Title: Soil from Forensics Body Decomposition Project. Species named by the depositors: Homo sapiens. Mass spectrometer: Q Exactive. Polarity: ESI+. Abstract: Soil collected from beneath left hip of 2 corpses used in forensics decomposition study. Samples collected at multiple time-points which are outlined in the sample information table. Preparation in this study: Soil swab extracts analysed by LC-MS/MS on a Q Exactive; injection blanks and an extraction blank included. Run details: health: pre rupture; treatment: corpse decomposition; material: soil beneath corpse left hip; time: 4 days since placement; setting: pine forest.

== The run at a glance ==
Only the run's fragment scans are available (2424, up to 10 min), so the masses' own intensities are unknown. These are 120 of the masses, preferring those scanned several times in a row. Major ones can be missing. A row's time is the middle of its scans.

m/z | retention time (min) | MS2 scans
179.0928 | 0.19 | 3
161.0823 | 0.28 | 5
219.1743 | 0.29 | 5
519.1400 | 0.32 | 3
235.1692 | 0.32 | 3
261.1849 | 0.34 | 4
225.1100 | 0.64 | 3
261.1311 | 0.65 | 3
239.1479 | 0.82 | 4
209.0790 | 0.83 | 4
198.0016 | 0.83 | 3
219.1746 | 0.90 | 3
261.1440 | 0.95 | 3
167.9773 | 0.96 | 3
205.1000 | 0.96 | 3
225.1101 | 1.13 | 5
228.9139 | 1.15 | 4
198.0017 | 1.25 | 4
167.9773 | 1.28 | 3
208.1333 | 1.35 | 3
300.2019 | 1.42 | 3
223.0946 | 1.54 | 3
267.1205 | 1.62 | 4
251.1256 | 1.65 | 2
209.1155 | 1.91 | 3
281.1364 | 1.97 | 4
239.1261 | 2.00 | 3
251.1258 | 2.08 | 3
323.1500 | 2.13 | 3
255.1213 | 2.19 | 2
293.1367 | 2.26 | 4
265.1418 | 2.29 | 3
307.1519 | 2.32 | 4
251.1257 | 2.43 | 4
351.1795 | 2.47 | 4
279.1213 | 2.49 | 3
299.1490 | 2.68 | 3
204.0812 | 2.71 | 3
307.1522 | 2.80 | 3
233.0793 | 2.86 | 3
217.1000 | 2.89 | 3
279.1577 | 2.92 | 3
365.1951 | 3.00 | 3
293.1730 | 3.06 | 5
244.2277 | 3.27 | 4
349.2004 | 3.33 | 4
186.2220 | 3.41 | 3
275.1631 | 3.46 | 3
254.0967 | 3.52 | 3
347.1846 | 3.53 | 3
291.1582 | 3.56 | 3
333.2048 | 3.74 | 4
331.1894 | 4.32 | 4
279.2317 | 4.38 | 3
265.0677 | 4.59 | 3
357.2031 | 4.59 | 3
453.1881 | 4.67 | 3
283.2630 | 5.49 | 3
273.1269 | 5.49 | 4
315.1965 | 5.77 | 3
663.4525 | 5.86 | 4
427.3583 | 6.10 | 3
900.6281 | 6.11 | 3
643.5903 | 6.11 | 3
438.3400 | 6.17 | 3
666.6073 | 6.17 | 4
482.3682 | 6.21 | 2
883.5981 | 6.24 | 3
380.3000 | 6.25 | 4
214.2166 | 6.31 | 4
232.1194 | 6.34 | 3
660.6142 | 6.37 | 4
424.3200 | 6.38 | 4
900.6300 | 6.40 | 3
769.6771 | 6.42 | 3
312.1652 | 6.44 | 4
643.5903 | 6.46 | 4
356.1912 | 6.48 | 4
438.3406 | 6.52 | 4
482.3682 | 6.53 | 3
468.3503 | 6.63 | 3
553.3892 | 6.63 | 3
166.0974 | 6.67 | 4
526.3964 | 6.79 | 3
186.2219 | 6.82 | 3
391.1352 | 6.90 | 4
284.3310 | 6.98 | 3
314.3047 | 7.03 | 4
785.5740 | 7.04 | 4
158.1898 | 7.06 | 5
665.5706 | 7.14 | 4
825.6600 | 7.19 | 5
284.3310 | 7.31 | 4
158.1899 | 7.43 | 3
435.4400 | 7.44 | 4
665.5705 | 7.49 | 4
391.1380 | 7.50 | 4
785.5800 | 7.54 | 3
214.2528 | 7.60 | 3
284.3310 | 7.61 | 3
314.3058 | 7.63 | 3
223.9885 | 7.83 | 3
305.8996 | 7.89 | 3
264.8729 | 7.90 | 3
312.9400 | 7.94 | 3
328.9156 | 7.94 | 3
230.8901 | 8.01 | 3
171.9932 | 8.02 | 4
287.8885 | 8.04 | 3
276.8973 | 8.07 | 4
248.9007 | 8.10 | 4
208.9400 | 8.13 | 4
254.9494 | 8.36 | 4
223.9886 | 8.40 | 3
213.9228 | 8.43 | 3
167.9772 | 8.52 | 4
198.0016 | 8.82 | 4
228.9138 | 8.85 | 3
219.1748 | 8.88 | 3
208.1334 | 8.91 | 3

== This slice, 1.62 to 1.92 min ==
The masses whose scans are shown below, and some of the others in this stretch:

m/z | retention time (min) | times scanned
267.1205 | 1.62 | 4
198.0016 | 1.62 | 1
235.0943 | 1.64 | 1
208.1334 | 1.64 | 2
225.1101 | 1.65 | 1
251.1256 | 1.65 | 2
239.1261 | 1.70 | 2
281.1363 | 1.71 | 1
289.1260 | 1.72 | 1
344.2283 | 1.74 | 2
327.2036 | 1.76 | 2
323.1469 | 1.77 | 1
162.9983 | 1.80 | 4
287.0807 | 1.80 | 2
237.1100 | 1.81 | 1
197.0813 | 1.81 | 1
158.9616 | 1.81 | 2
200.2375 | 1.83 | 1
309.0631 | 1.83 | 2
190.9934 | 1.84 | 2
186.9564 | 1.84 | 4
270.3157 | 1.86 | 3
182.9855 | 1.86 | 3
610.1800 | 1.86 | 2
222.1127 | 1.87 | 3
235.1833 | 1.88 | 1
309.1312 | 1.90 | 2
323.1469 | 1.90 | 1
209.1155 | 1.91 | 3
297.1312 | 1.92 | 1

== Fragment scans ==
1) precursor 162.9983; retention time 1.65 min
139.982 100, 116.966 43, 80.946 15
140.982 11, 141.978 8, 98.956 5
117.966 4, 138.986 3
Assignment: Likely inorganic or metal-containing ion.

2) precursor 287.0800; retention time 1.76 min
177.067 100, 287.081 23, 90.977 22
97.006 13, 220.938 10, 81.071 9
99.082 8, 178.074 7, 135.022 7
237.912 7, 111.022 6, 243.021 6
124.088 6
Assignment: Small ions: 99.082 C6H11O+. Ranked ion formulas (unconfirmed): C12H16ClN2O4+, score 0.08. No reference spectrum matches.

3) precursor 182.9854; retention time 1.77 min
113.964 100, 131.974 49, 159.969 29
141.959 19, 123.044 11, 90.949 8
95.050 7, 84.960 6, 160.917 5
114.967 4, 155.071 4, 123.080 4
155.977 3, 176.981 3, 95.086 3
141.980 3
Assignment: Likely inorganic or metal-containing ion.

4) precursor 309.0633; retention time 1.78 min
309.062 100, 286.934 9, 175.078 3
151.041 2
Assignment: The ion is C9H20NaO6P2+. Another ion of the same compound would help confirm this.

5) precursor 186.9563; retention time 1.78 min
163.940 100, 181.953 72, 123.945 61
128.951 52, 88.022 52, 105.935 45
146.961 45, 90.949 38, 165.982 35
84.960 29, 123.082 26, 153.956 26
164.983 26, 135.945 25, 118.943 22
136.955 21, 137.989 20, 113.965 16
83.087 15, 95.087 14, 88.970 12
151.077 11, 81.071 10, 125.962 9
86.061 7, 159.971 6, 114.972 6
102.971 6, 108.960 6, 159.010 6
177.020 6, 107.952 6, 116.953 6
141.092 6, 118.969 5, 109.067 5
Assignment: Likely inorganic or metal-containing ion.

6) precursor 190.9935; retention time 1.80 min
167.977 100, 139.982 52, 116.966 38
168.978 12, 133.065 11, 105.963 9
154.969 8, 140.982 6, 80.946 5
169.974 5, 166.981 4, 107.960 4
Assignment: Likely inorganic or metal-containing ion.

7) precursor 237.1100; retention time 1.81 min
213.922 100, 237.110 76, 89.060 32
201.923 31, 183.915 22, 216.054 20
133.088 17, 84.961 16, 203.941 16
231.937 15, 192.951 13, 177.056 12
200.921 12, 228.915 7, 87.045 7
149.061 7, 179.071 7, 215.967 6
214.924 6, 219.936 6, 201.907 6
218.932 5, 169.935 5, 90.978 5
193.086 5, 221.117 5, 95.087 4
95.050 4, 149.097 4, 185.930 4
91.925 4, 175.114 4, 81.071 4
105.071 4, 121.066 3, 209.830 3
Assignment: Tentative composition C11H18NaO4+. Another ion of the same compound would help confirm this. Much of the strong signal is not assigned to this ion.

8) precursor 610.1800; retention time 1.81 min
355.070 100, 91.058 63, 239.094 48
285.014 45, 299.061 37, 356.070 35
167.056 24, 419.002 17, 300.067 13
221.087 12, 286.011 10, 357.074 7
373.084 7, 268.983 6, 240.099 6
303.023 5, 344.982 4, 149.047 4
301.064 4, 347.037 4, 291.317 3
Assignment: Likely siloxane background ion.

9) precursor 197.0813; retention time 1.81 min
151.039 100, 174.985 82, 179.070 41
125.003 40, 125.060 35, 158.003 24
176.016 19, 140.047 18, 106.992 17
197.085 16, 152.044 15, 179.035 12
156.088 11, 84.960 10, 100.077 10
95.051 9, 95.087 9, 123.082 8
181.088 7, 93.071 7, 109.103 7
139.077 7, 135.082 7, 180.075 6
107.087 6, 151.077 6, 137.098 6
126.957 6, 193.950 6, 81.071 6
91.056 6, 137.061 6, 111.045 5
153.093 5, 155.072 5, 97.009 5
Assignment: Likely formula C10H12O4 ([M+H]+, ion C10H13O4+). Much of the strong signal is not assigned to this ion.

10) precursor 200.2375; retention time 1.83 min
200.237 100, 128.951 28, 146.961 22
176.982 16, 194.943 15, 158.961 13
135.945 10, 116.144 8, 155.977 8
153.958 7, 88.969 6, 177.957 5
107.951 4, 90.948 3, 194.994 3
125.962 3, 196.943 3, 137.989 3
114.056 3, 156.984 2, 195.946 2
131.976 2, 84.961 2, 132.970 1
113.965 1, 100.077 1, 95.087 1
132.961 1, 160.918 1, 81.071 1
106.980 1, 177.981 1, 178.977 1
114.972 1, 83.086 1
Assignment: Likely inorganic or metal-containing ion.

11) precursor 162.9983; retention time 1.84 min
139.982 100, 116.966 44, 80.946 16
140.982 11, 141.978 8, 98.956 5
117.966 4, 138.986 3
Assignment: Likely inorganic or metal-containing ion.

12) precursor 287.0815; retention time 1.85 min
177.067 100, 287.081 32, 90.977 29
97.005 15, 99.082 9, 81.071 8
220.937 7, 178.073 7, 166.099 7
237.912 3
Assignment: [M+H]+ of C9H20O6P2, probably CCC1(COP(C)(=O)OC)COP(C)(=O)OC1. Likely class: Organooxygen compounds.
Ranked candidates for C9H20O6P2 [M+H]+:
CCC1(COP(C)(=O)OC)COP(C)(=O)OC1 0.74
none of these 0.26
Annotated peaks:
m/z 81.071 C6H9+
m/z 97.005 CH6O3P+
m/z 99.082 C6H11O+
m/z 177.067 C7H14O3P+ from *CC1(CC)COP(C)(=O)OC1
m/z 287.081 C9H21O6P2+ (precursor)

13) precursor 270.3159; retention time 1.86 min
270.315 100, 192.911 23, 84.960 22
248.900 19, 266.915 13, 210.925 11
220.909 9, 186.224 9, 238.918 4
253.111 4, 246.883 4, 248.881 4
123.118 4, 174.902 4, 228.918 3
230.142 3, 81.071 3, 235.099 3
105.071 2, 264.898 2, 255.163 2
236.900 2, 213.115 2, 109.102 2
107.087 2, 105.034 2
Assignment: Tentative composition C18H40N+. A better scan would help confirm this.

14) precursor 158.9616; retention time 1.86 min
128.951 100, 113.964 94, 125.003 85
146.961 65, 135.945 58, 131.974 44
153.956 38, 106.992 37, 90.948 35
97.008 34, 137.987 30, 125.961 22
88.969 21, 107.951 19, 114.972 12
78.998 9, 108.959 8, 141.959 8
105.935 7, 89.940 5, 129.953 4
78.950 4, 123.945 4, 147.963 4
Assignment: Likely salt cluster ion.

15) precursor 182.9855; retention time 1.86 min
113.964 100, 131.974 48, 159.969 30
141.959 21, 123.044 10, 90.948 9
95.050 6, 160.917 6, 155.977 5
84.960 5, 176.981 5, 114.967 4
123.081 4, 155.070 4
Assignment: Likely inorganic or metal-containing ion.

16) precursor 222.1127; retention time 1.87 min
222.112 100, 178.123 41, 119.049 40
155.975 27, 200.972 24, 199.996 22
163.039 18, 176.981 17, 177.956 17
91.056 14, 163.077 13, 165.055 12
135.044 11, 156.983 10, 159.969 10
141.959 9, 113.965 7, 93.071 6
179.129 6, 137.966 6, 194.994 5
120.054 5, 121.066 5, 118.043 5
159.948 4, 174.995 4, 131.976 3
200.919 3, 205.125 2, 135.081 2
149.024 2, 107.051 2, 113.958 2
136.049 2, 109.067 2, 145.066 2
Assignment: The ion is C12H16NO3+.

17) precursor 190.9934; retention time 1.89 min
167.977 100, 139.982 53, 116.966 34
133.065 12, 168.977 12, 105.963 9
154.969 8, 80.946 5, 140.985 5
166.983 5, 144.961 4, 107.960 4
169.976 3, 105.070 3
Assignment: Likely inorganic or metal-containing ion.

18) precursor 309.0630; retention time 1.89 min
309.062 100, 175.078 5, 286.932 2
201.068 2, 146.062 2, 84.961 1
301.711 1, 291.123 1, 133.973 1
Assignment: Comes out with scan 12, and together they fit one molecule, C9H20O6P2, as [M+H]+ there and [M+Na]+ here. So this ion is probably C9H20NaO6P2+.

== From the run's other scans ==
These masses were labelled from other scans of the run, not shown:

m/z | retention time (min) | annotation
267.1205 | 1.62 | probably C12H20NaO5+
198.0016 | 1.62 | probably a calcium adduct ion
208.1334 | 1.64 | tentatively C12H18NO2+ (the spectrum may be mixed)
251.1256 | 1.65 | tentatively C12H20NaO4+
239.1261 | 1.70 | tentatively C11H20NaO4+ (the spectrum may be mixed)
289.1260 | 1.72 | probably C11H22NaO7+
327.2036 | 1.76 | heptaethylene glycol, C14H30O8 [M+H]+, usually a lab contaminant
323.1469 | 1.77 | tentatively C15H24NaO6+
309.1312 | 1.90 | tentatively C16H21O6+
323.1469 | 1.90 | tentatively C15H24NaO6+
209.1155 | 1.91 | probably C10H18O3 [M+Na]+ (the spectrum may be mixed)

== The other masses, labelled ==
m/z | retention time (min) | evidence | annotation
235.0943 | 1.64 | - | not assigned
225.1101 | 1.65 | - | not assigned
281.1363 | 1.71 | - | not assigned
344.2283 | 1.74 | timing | probably [M+NH4]+ of the molecule that gives 327.2036 (heptaethylene glycol), usually a lab contaminant
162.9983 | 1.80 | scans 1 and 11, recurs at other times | probably an inorganic or metal-containing ion (perhaps background, or a peak's tail)
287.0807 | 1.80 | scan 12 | likely CCC1(COP(C)(=O)OC)COP(C)(=O)OC1, C9H20O6P2 [M+H]+, usually a lab contaminant
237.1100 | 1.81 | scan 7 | tentatively C11H18NaO4+ (the spectrum may be mixed)
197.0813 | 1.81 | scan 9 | probably C10H12O4 [M+H]+ (the spectrum may be mixed)
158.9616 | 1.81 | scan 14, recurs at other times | probably a salt cluster ion (perhaps background, or a peak's tail)
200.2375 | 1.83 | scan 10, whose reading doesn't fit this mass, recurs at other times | not assigned (perhaps background, or a peak's tail)
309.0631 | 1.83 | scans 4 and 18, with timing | probably [M+Na]+ of the molecule that gives 287.0807 (likely CCC1(COP(C)(=O)OC)COP(C)(=O)OC1), usually a lab contaminant
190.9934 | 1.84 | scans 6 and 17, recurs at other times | probably an inorganic or metal-containing ion (perhaps background, or a peak's tail)
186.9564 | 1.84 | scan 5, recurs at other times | probably an inorganic or metal-containing ion (perhaps background, or a peak's tail)
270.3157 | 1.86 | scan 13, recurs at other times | tentatively C18H40N+ (perhaps background, or a peak's tail)
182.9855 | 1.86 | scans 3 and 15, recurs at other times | probably an inorganic or metal-containing ion (perhaps background, or a peak's tail)
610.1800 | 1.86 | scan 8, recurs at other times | probably a siloxane background ion (perhaps background, or a peak's tail)
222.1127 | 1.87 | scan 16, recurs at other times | probably C12H16NO3+ (perhaps background, or a peak's tail)
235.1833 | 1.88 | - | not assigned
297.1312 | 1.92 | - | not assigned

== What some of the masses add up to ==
- At 1.76 min, 2 masses probably come from one molecule, heptaethylene glycol (C14H30O8), usually a lab contaminant: 327.2036 [M+H]+ and 344.2283 [M+NH4]+.
- At 1.80 min, 2 masses probably come from one molecule, likely CCC1(COP(C)(=O)OC)COP(C)(=O)OC1 (C9H20O6P2), usually a lab contaminant: 287.0807 [M+H]+ and 309.0631 [M+Na]+.